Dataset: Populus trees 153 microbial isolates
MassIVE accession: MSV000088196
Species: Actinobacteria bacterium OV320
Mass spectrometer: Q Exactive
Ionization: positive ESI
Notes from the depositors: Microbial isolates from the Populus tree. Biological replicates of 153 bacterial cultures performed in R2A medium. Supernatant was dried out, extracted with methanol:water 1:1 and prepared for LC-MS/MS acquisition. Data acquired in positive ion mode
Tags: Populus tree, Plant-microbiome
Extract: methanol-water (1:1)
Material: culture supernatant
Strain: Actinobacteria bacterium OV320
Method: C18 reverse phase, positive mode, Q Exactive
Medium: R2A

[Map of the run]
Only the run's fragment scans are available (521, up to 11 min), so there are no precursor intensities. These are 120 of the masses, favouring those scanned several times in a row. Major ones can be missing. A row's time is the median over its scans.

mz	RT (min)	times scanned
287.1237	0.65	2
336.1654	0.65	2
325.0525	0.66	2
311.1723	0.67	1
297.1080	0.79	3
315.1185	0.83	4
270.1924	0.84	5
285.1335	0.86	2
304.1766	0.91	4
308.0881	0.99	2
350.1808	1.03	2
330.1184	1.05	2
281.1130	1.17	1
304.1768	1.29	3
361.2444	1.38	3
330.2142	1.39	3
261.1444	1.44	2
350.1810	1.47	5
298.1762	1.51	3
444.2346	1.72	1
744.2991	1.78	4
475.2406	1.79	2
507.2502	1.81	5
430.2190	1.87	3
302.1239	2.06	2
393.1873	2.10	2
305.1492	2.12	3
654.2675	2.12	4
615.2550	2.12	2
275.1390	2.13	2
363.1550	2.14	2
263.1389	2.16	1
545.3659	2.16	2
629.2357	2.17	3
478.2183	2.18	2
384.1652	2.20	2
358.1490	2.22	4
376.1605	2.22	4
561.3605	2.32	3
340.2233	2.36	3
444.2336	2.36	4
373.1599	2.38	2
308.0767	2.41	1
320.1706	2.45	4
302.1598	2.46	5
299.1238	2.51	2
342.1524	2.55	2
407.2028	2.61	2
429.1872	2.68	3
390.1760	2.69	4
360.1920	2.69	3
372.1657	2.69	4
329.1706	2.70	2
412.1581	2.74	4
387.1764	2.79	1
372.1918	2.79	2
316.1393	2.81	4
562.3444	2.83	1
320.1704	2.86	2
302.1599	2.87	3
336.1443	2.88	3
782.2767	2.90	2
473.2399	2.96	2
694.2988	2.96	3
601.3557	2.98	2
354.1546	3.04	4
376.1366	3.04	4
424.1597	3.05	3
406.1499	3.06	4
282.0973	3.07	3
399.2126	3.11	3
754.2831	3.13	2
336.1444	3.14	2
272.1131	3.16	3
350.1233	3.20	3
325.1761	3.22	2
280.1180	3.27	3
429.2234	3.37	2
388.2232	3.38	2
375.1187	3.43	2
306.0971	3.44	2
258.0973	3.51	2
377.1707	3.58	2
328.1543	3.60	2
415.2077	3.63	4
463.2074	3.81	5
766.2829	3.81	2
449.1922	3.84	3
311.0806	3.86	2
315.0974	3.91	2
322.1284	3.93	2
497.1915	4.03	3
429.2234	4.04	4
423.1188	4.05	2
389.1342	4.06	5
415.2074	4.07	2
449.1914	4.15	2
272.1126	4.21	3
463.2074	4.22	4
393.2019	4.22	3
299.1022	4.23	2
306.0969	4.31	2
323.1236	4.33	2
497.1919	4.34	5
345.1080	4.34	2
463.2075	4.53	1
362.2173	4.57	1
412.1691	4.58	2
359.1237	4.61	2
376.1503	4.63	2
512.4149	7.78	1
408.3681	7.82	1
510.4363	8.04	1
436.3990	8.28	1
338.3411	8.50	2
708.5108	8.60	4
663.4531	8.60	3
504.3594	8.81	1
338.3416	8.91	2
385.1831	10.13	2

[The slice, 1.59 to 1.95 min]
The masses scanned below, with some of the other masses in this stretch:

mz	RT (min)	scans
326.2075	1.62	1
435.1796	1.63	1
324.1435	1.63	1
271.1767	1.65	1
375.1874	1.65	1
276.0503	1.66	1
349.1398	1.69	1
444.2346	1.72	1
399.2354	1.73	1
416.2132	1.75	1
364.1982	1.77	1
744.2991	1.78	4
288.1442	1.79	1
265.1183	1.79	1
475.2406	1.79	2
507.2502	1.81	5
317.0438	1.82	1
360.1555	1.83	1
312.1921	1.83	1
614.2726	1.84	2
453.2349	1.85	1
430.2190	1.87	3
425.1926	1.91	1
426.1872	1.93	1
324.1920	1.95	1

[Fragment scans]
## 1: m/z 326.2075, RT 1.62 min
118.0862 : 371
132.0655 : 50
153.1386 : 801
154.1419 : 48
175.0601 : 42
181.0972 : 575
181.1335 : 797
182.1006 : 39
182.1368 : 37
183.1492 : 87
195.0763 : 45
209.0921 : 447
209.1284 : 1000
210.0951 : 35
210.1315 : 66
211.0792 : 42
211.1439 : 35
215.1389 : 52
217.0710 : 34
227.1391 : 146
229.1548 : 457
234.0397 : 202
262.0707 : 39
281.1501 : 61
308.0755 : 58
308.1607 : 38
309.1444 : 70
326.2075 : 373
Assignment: C16H28N3O4+; most likely C16H27N3O4 as [M+H]+. No structure assigned. (p = 0.97).
Peak assignments:
- 326.2075 precursor
- 281.1501 C14H21N2O4+ loss of C2H7N
- 229.1548 C11H21N2O3+ loss of C5H7NO
- 227.1391 C11H19N2O3+ loss of C5H9NO
- 215.1389 C10H19N2O3+
- 209.1284 C11H17N2O2+
- 209.0921 C10H13N2O3+
- 195.0763 C9H11N2O3+
- 183.1492 C10H19N2O+
- 181.1335 C10H17N2O+
- 181.0972 C9H13N2O2+
- 153.1386 C9H17N2+
- 132.0655 C5H10NO3+
- 118.0862 C5H12NO2+

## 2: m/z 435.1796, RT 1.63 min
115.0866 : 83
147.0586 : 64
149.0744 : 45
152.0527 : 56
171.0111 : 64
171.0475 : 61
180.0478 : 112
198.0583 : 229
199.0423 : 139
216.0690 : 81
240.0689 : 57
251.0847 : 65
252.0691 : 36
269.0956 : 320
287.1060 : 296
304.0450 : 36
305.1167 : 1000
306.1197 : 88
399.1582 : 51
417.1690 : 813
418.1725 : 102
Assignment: Neutral losses: H2O to 417.1690. Fragments with one fitting formula: 115.0866 C5H11N2O+. Ranked ion formulas (unconfirmed): C18H31N2O8S+, score 0.43.

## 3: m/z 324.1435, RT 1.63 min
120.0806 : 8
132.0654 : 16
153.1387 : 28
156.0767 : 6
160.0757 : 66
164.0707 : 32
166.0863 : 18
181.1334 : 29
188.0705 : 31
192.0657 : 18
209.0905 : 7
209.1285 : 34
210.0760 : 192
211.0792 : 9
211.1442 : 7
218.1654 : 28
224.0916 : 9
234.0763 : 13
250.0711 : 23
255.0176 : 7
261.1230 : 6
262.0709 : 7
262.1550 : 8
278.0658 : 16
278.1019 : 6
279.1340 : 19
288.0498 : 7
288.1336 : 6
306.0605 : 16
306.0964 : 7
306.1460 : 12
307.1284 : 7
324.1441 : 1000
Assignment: Fragments with one fitting formula: 153.1387 C9H17N2+, 132.0654 C5H10NO3+.

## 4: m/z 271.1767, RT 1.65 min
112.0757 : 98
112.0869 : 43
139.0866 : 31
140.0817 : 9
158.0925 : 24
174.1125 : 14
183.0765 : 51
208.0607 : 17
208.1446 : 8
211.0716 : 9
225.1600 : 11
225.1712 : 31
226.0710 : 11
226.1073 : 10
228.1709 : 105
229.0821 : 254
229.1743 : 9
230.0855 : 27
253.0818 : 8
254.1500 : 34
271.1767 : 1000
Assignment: Neutral losses: NH3 to 254.1500, HNCO to 228.1709, CH2O2 to 225.1712. Fragments with one fitting formula: 174.1125 C8H16NO3+, 158.0925 C6H12N3O2+, 139.0866 C7H11N2O+, 112.0869 C5H10N3+, 112.0757 C6H10NO+.

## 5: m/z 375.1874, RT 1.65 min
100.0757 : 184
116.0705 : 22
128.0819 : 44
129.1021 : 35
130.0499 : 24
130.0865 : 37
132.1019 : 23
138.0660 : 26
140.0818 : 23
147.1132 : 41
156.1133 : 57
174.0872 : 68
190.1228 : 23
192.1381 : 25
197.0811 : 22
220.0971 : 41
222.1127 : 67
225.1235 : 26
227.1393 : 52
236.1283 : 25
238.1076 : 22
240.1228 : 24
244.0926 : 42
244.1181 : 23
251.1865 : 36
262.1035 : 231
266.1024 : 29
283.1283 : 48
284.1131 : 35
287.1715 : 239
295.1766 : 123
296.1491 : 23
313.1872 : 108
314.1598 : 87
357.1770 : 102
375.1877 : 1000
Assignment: C15H27N4O7+; most likely C15H26N4O7 as [M+H]+. No structure assigned. A better scan would help confirm this. (p = 0.84).
Peak assignments:
- 375.1877 precursor
- 357.1770 C15H25N4O6+ loss of H2O
- 313.1872 C14H25N4O4+ loss of CH2O3
- 295.1766 C14H23N4O3+ loss of CH4O4
- 287.1715 C12H23N4O4+ loss of C3H4O3
- 284.1131 C13H18NO6+ loss of C2H9N3O
- 283.1283 C13H19N2O5+ loss of C2H8N2O2
- 266.1024 C13H16NO5+
- 262.1035 C9H16N3O6+
- 251.1865 C13H23N4O+
- 244.1181 C11H18NO5+
- 244.0926 C9H14N3O5+
- 240.1228 C12H18NO4+
- 238.1076 C12H16NO4+
- 236.1283 C13H18NO3+
- 227.1393 C11H19N2O3+
- 225.1235 C11H17N2O3+
- 222.1127 C12H16NO3+
- 220.0971 C12H14NO3+
- 197.0811 C10H13O4+
- 192.1381 C12H18NO+
- 190.1228 C12H16NO+
- 174.0872 C6H12N3O3+
- 156.1133 C7H14N3O+
- 147.1132 C6H15N2O2+
- 140.0818 C6H10N3O+
- 138.0660 C6H8N3O+
- 132.1019 C6H14NO2+
- 130.0865 C6H12NO2+
- 130.0499 C5H8NO3+
- 129.1021 C6H13N2O+
- 128.0819 C5H10N3O+
- 116.0705 C5H10NO2+
- 100.0757 C5H10NO+

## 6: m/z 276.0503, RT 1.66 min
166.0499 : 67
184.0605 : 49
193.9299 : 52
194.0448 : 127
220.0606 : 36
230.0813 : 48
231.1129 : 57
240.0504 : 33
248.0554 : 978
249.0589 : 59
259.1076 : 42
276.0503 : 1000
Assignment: Neutral losses: CO to 248.0554. Ranked ion formulas (unconfirmed): C13H10NO6+, score 0.61. The first would be C13H9NO6 as [M+H]+. Assuming C13H10NO6+: peaks explained: 248.0554 C12H10NO5+, 194.0448 C9H8NO4+.

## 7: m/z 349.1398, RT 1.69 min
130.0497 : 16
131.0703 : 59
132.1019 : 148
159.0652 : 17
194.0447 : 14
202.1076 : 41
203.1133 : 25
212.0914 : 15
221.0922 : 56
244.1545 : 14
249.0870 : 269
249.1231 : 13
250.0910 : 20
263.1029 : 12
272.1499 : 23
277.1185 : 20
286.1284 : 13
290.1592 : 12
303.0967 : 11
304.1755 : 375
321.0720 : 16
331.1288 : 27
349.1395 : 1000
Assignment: Ion formula probably C17H21N2O6+. (p = 0.58).
Possible structures for C17H20N2O6 [M+H]+ (probability):
- CC(C)(C)OC(=O)NC1CC(=O)c2ccccc2N(CC(=O)O)C1=O, p=0.09
- CC(CC(=O)ON1C(=O)c2ccccc2C1=O)NC(=O)OC(C)(C)C, p=0.05
- something else, p=0.86
Peak assignments:
- 349.1395 precursor
- 331.1288 C17H19N2O5+ loss of H2O
- 277.1185 C14H17N2O4+ loss of C3H4O2
- 249.0870 C12H13N2O4+
- 221.0922 C11H13N2O3+
- 202.1076 C9H16NO4+
- 159.0652 C7H11O4+
- 132.1019 C6H14NO2+
- 131.0703 C6H11O3+
- 130.0497 C5H8NO3+

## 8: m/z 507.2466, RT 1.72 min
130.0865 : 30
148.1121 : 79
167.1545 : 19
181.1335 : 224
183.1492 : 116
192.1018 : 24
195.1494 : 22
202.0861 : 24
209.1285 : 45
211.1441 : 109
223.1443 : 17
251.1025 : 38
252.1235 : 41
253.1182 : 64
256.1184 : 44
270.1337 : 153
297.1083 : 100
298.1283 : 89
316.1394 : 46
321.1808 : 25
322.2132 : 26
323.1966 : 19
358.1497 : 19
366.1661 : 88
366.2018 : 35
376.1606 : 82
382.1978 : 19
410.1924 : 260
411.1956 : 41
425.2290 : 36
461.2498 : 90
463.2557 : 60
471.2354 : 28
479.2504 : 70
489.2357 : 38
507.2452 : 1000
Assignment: C24H35N4O8+; most likely C24H34N4O8 as [M+H]+. No structure assigned. A better scan would help confirm this. (p = 0.87).
Possible structures for C24H34N4O8 [M+H]+ (probability):
- CC(C)C(NC(=O)C1CCCN1C(=O)C(N)Cc1ccc(O)cc1)C(=O)NC(CCC(=O)O)C(=O)O (in silico), p=0.13
- something else, p=0.87
Peak assignments:
- 507.2452 precursor
- 489.2357 C24H33N4O7+ loss of H2O
- 479.2504 C23H35N4O7+ loss of CO
- 463.2557 C23H35N4O6+ loss of CO2
- 425.2290 C21H33N2O7+ loss of C3H2N2O
- 410.1924 C19H28N3O7+ loss of C5H7NO
- 382.1978 C18H28N3O6+
- 366.2018 C18H28N3O5+
- 366.1661 C17H24N3O6+
- 358.1497 C16H24NO8+
- 323.1966 C17H27N2O4+
- 322.2132 C17H28N3O3+
- 321.1808 C17H25N2O4+
- 316.1394 C14H22NO7+
- 298.1283 C14H20NO6+
- 297.1083 C13H17N2O6+
- 270.1337 C13H20NO5+
- 256.1184 C12H18NO5+
- 253.1182 C12H17N2O4+
- 252.1235 C13H18NO4+
- 251.1025 C12H15N2O4+
- 223.1443 C12H19N2O2+
- 211.1441 C11H19N2O2+
- 209.1285 C11H17N2O2+
- 202.0861 C12H12NO2+
- 195.1494 C11H19N2O+
- 192.1018 C11H14NO2+
- 183.1492 C10H19N2O+
- 181.1335 C10H17N2O+
- 167.1545 C10H19N2+
- 148.1121 C10H14N+
- 130.0865 C6H12NO2+

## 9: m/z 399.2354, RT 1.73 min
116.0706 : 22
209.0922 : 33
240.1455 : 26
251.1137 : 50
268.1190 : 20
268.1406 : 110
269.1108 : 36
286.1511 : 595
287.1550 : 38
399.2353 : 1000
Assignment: C17H31N6O5+; most likely C17H30N6O5 as [M+H]+. No structure assigned. (p = 0.96).
Peak assignments:
- 399.2353 precursor
- 286.1511 C11H20N5O4+
- 268.1406 C11H18N5O3+
- 251.1137 C11H15N4O3+
- 240.1455 C10H18N5O2+
- 209.0922 C10H13N2O3+

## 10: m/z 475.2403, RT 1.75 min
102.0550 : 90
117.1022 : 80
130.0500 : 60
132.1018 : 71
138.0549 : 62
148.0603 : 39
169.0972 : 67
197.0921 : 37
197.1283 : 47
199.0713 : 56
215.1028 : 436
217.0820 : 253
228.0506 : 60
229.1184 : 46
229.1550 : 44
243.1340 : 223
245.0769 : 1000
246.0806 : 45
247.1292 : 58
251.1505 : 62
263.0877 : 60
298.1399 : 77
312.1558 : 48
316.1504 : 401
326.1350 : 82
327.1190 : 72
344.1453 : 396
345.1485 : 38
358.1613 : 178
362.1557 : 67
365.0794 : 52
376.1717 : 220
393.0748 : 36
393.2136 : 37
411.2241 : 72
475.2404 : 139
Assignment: C20H35N4O9+; most likely C20H34N4O9 as [M+H]+. No structure assigned. (p = 0.98). Class: Polypeptides.
Peak assignments:
- 475.2404 precursor
- 411.2241 C19H31N4O6+ loss of CH2O2 + H2O
- 376.1717 C15H26N3O8+ loss of C5H9NO
- 362.1557 C14H24N3O8+
- 358.1613 C15H24N3O7+
- 344.1453 C14H22N3O7+
- 327.1190 C14H19N2O7+
- 326.1350 C14H20N3O6+
- 316.1504 C13H22N3O6+
- 312.1558 C14H22N3O5+
- 298.1399 C13H20N3O5+
- 263.0877 C9H15N2O7+
- 251.1505 C12H19N4O2+
- 247.1292 C10H19N2O5+
- 245.0769 C9H13N2O6+
- 243.1340 C11H19N2O4+
- 229.1550 C11H21N2O3+
- 229.1184 C10H17N2O4+
- 228.0506 C9H10NO6+
- 217.0820 C8H13N2O5+
- 215.1028 C9H15N2O4+
- 199.0713 C8H11N2O4+
- 197.1283 C10H17N2O2+
- 169.0972 C8H13N2O2+
- 138.0549 C7H8NO2+
- 132.1018 C6H14NO2+
- 130.0500 C5H8NO3+
- 117.1022 C5H13N2O+
- 102.0550 C4H8NO2+

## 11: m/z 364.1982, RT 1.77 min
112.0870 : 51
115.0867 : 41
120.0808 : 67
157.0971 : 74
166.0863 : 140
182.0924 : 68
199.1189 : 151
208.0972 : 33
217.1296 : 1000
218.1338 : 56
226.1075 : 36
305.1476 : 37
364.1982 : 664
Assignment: Tentatively CC(=O)NC(CCCN=C(N)N)C(=O)NC(Cc1ccccc1)C(=O)O or a related isomer (C17H25N5O4, [M+H]+). (p = 0.52). Class: Polypeptides.
Possible structures for C17H25N5O4 [M+H]+ (probability):
- CC(=O)NC(CCCN=C(N)N)C(=O)NC(Cc1ccccc1)C(=O)O, p=0.41
- something else, p=0.59
Peak assignments:
- 364.1982 precursor
- 217.1296 C8H17N4O3+
- 199.1189 C8H15N4O2+
- 182.0924 C8H12N3O2+
- 166.0863 C9H12NO2+
- 157.0971 C7H13N2O2+
- 120.0808 C8H10N+
- 115.0867 C5H11N2O+
- 112.0870 C5H10N3+

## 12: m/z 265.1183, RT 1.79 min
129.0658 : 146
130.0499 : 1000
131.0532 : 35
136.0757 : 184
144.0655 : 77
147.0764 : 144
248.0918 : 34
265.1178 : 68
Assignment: [M+H]+ of Phenylacetylglutamine (C13H16N2O4); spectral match. NC(=O)CCC(NC(=O)Cc1ccccc1)C(=O)O No standard was run, so an isomer is possible. (Carboxylic acids and derivatives).
Peak assignments:
- 265.1178 precursor
- 248.0918 C13H14NO4+ loss of NH3
- 147.0764 C5H11N2O3+ (*NC(CCC(N)=O)C(=O)O)
- 136.0757 C8H10NO+ (*NC(=O)Cc1ccccc1)
- 130.0499 C5H8NO3+ (*C(CCC(N)=O)C(=O)O)
- 129.0658 C5H9N2O2+

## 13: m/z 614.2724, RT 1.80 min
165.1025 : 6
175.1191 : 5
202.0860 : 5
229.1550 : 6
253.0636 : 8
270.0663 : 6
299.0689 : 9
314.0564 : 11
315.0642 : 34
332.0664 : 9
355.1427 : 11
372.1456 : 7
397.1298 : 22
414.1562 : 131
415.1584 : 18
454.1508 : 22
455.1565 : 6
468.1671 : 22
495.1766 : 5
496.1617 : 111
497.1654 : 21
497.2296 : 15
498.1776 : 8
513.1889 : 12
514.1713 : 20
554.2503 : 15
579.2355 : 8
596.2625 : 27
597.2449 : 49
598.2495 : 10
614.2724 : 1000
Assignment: Neutral losses: NH3 to 597.2449, H2O to 596.2625, C2H4O2 to 554.2503.

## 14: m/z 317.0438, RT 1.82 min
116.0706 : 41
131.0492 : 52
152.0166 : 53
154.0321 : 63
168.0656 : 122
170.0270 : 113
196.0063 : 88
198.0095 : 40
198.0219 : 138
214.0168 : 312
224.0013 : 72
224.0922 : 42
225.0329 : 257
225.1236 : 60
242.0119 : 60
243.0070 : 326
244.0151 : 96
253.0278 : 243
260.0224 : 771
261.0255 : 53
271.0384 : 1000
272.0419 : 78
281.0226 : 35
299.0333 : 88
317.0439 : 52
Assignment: C11H13N2O7S+; most likely C11H12N2O7S as [M+H]+. No structure assigned. (p = 0.89). Class: Carboxylic acids and derivatives.
Peak assignments:
- 317.0439 precursor
- 299.0333 C11H11N2O6S+ loss of H2O
- 271.0384 C10H11N2O5S+ loss of CH2O2
- 260.0224 C9H10NO6S+ loss of C2H3NO
- 253.0278 C10H9N2O4S+ loss of CH2O2 + H2O
- 243.0070 C8H7N2O5S+ loss of C3H6O2
- 242.0119 C9H8NO5S+ loss of C2H5NO2
- 225.0329 C9H9N2O3S+ loss of C2H4O4
- 224.0013 C9H6NO4S+ loss of C2H7NO3
- 214.0168 C8H8NO4S+
- 198.0219 C8H8NO3S+
- 196.0063 C8H6NO3S+
- 170.0270 C7H8NO2S+
- 168.0656 C8H10NO3+
- 154.0321 C7H8NOS+
- 152.0166 C7H6NOS+
- 131.0492 C9H7O+
- 116.0706 C5H10NO2+

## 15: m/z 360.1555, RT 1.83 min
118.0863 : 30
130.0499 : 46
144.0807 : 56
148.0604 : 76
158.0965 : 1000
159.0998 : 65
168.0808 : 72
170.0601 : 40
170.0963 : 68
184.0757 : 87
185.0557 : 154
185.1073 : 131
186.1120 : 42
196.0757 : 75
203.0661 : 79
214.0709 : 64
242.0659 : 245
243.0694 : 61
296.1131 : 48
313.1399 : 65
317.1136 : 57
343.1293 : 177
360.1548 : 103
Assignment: C18H22N3O5+; most likely C18H21N3O5 as [M+H]+. No structure assigned. (p = 0.96).
Possible structures for C18H21N3O5 [M+H]+ (probability):
- CC1NC(C(=O)NC(CCC(=O)O)C(=O)O)Cc2c1[nH]c1ccccc21 (in silico), p=0.14
- something else, p=0.86
Peak assignments:
- 360.1548 precursor
- 343.1293 C18H19N2O5+ loss of NH3
- 317.1136 C16H17N2O5+ loss of C2H5N
- 214.0709 C9H12NO5+
- 203.0661 C7H11N2O5+
- 196.0757 C13H10NO+
- 185.1073 C12H13N2+
- 185.0557 C7H9N2O4+
- 184.0757 C12H10NO+
- 170.0963 C12H12N+
- 170.0601 C11H8NO+
- 168.0808 C12H10N+
- 158.0965 C11H12N+
- 148.0604 C5H10NO4+
- 144.0807 C10H10N+
- 130.0499 C5H8NO3+

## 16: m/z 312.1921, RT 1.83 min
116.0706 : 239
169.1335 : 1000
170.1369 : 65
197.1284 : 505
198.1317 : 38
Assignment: Tentatively Pro-Val-Pro, CC(C)C(NC(=O)C1CCCN1)C(=O)N1CCCC1C(=O)O or a related isomer (C15H25N3O4, [M+H]+). (p = 0.52). Class: Carboxylic acids and derivatives.
Possible structures for C15H25N3O4 [M+H]+ (probability):
- Pro-Val-Pro, CC(C)C(NC(=O)C1CCCN1)C(=O)N1CCCC1C(=O)O, p=0.30
- Val-pro-pro, CC(C)C(N)C(=O)N1CCCC1C(=O)N1CCCC1C(=O)O, p=0.11
- something else, p=0.59
Peak assignments:
- 197.1284 C10H17N2O2+
- 169.1335 C9H17N2O+
- 116.0706 C5H10NO2+

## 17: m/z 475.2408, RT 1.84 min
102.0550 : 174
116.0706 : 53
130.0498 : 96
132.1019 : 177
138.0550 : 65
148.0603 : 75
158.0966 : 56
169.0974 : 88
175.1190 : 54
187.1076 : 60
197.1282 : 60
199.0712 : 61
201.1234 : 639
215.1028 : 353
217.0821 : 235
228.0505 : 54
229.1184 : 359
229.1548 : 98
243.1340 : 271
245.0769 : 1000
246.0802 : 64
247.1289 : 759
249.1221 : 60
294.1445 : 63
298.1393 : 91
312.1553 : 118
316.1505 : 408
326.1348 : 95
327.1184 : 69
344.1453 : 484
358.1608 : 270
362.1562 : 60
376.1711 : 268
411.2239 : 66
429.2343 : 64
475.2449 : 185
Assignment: C20H35N4O9+; most likely C20H34N4O9 as [M+H]+. No structure assigned. (p = 0.97). Class: Polypeptides.
Peak assignments:
- 475.2449 precursor
- 429.2343 C19H33N4O7+ loss of CH2O2
- 411.2239 C19H31N4O6+ loss of CH2O2 + H2O
- 376.1711 C15H26N3O8+ loss of C5H9NO
- 362.1562 C14H24N3O8+
- 358.1608 C15H24N3O7+
- 344.1453 C14H22N3O7+
- 327.1184 C14H19N2O7+
- 326.1348 C14H20N3O6+
- 316.1505 C13H22N3O6+
- 312.1553 C14H22N3O5+
- 298.1393 C13H20N3O5+
- 294.1445 C14H20N3O4+
- 247.1289 C10H19N2O5+
- 245.0769 C9H13N2O6+
- 243.1340 C11H19N2O4+
- 229.1548 C11H21N2O3+
- 229.1184 C10H17N2O4+
- 228.0505 C9H10NO6+
- 217.0821 C8H13N2O5+
- 215.1028 C9H15N2O4+
- 201.1234 C9H17N2O3+
- 199.0712 C8H11N2O4+
- 197.1282 C10H17N2O2+
- 187.1076 C8H15N2O3+
- 175.1190 C6H15N4O2+
- 169.0974 C8H13N2O2+
- 158.0966 C11H12N+
- 148.0603 C5H10NO4+
- 138.0550 C7H8NO2+
- 132.1019 C6H14NO2+
- 130.0498 C5H8NO3+
- 116.0706 C5H10NO2+
- 102.0550 C4H8NO2+

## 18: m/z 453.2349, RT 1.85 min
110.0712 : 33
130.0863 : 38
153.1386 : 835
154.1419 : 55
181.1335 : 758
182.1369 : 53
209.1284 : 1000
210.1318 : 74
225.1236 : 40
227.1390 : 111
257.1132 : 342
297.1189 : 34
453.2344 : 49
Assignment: C21H33N4O7+; most likely C21H32N4O7 as [M+H]+. No structure assigned. (p = 0.85).
Peak assignments:
- 453.2344 precursor
- 257.1132 C11H17N2O5+
- 227.1390 C11H19N2O3+
- 225.1236 C11H17N2O3+
- 209.1284 C11H17N2O2+
- 181.1335 C10H17N2O+
- 153.1386 C9H17N2+

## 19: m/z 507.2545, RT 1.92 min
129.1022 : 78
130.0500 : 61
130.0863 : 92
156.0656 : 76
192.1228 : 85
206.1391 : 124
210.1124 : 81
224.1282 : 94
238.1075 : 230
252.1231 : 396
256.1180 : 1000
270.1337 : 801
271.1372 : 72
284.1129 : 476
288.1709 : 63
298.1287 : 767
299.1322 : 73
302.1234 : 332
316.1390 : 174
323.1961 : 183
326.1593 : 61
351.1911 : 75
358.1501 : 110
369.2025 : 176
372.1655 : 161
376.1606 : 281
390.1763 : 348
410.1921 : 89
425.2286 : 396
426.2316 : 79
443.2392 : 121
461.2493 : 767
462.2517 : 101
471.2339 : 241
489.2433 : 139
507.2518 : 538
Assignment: Level 4: C22H38N2O11 | [M+H]+.
Peak assignments:
- 507.2518 precursor
- 489.2433 C22H37N2O10+ loss of H2O
- 471.2339 C22H35N2O9+ loss of 2 H2O
- 461.2493 C21H37N2O9+ loss of CH2O2
- 443.2392 C21H35N2O8+ loss of CH2O2 + H2O
- 425.2286 C21H33N2O7+
- 390.1763 C17H28NO9+
- 376.1606 C16H26NO9+
- 372.1655 C17H26NO8+
- 369.2025 C18H29N2O6+
- 358.1501 C16H24NO8+
- 326.1593 C16H24NO6+
- 323.1961 C17H27N2O4+
- 316.1390 C14H22NO7+
- 302.1234 C13H20NO7+
- 298.1287 C14H20NO6+
- 284.1129 C13H18NO6+
- 270.1337 C13H20NO5+
- 256.1180 C12H18NO5+
- 252.1231 C13H18NO4+
- 238.1075 C12H16NO4+
- 224.1282 C12H18NO3+
- 210.1124 C11H16NO3+
- 206.1391 C9H20NO4+
- 192.1228 C8H18NO4+
- 156.0656 C7H10NO3+
- 130.0863 C6H12NO2+
- 130.0500 C5H8NO3+
- 129.1022 C6H13N2O+

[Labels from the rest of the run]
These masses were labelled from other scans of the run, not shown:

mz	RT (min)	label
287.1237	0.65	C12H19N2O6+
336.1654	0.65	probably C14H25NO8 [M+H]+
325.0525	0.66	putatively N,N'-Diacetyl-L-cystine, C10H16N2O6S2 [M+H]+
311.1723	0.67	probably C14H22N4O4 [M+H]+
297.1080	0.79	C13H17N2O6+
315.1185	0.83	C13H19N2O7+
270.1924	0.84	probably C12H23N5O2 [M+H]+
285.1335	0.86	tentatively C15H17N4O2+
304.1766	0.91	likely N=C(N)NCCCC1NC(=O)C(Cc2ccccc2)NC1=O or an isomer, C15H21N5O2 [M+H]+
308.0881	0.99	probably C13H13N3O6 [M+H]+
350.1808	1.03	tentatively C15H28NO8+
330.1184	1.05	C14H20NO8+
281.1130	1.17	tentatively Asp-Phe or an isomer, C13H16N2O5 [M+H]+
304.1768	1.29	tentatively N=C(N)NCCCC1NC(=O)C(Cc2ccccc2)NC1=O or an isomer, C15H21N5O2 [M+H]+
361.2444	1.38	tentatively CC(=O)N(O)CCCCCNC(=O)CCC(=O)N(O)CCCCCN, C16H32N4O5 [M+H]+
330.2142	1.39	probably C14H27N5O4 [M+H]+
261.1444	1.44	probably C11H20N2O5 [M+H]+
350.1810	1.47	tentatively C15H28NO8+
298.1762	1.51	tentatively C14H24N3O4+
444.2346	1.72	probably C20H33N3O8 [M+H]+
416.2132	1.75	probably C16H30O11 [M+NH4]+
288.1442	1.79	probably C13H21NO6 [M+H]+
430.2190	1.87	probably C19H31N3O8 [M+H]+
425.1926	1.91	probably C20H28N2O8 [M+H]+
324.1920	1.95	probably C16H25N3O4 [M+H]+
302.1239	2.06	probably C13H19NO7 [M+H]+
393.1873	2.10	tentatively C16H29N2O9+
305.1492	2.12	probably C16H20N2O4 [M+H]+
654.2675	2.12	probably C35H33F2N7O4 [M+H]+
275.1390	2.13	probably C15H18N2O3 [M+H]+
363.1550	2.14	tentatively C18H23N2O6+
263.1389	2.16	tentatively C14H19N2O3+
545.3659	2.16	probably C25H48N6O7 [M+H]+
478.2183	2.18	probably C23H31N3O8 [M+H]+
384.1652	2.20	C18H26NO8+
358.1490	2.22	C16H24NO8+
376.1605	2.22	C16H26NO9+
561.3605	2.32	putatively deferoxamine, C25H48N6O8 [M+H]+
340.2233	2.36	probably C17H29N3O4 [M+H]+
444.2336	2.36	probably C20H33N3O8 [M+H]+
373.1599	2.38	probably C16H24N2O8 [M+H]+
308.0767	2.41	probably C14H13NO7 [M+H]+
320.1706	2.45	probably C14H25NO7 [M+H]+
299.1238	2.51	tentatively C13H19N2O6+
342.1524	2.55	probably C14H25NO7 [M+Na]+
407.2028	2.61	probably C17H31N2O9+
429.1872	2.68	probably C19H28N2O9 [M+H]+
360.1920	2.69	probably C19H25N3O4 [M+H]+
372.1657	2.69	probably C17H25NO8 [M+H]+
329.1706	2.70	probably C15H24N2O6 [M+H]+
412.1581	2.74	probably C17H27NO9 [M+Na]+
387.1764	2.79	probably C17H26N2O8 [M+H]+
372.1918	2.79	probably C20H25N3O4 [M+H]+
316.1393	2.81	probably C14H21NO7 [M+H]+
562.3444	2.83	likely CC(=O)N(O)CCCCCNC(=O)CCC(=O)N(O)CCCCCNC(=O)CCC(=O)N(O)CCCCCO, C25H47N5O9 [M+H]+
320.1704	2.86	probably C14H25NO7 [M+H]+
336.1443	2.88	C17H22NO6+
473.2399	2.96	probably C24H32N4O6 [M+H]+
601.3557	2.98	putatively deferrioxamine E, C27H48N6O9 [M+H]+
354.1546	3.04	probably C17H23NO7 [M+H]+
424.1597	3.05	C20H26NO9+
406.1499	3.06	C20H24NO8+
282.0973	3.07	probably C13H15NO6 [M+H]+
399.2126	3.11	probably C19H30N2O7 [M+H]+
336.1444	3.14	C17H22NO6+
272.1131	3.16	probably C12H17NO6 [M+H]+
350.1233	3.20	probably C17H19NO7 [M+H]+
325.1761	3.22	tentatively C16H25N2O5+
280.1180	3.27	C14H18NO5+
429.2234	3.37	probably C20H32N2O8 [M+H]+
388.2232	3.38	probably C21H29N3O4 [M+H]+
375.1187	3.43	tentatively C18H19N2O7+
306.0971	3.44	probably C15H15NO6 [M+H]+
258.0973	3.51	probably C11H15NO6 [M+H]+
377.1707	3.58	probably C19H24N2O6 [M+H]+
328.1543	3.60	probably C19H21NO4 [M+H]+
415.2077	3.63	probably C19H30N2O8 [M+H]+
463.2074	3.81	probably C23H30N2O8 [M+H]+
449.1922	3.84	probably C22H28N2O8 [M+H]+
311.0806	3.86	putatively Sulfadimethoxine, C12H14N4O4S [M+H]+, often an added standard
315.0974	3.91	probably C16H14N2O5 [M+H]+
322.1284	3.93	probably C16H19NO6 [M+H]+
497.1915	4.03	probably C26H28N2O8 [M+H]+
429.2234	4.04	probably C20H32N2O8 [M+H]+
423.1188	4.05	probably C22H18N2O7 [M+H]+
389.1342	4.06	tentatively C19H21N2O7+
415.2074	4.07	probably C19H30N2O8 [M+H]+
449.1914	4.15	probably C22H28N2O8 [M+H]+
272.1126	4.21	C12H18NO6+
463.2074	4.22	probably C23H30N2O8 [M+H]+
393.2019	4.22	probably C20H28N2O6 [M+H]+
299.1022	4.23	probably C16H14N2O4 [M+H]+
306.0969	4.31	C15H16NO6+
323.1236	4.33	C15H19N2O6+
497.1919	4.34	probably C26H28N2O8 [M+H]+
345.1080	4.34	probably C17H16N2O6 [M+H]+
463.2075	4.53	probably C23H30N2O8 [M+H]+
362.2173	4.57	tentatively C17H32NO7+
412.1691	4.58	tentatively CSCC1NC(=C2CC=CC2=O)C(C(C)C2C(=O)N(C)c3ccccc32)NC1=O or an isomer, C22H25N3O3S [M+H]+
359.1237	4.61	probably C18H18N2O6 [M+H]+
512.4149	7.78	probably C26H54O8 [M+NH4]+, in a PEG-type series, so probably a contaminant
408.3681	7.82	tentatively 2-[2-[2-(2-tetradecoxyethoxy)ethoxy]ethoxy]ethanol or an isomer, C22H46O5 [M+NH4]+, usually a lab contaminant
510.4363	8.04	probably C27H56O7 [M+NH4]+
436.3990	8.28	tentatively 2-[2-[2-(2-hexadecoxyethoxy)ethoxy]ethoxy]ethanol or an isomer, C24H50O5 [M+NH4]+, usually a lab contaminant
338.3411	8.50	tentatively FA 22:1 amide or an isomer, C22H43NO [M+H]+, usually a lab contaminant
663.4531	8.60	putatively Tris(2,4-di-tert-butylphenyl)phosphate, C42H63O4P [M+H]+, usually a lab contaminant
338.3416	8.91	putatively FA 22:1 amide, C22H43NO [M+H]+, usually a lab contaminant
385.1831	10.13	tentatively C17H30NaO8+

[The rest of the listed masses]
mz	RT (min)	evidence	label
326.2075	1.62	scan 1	probably C16H27N3O4 [M+H]+
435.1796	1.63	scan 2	unknown
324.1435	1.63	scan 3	unknown
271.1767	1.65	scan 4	unknown
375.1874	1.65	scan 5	probably C15H26N4O7 [M+H]+
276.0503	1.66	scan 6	unknown
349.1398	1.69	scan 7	tentatively C17H21N2O6+
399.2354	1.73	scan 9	probably C17H30N6O5 [M+H]+
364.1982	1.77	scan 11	tentatively CC(=O)NC(CCCN=C(N)N)C(=O)NC(Cc1ccccc1)C(=O)O or an isomer, C17H25N5O4 [M+H]+
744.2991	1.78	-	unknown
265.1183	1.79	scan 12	putatively Phenylacetylglutamine, C13H16N2O4 [M+H]+
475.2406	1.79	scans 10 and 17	probably C20H34N4O9 [M+H]+
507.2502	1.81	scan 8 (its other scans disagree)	probably C24H34N4O8 [M+H]+
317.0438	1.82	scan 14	probably C11H12N2O7S [M+H]+
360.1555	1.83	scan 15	probably C18H21N3O5 [M+H]+
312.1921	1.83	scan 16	tentatively Pro-Val-Pro or an isomer, C15H25N3O4 [M+H]+
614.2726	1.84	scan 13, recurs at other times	unknown (perhaps background, or a peak's tail)
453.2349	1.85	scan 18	probably C21H32N4O7 [M+H]+
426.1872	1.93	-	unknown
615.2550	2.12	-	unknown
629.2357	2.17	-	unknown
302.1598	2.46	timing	probably [M+H-H2O]+ of the molecule that gives 320.1706 (C14H25NO7)
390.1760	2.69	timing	probably [M+H]+ of the molecule that gives 412.1581 (C17H27NO9)
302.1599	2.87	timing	probably [M+H-H2O]+ of the molecule that gives 320.1704 (C14H25NO7)
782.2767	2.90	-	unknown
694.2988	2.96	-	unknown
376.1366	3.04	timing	probably [M+Na]+ of the molecule that gives 354.1546 (C17H23NO7)
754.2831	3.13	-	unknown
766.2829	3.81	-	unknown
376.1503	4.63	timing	probably [M+NH4]+ of the molecule that gives 359.1237 (C18H18N2O6)
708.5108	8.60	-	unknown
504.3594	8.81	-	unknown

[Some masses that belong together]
- At 2.45 min, 2 masses probably come from one molecule, C14H25NO7: 320.1706 [M+H]+ and 302.1598 [M+H-H2O]+.
- At 2.74 min, 2 masses probably come from one molecule, C17H27NO9: 412.1581 [M+Na]+ and 390.1760 [M+H]+.
- At 2.86 min, 2 masses probably come from one molecule, C14H25NO7: 320.1704 [M+H]+ and 302.1599 [M+H-H2O]+.
- At 3.04 min, 2 masses probably come from one molecule, C17H23NO7: 354.1546 [M+H]+ and 376.1366 [M+Na]+.
- At 4.61 min, 2 masses probably come from one molecule, C18H18N2O6: 359.1237 [M+H]+ and 376.1503 [M+NH4]+.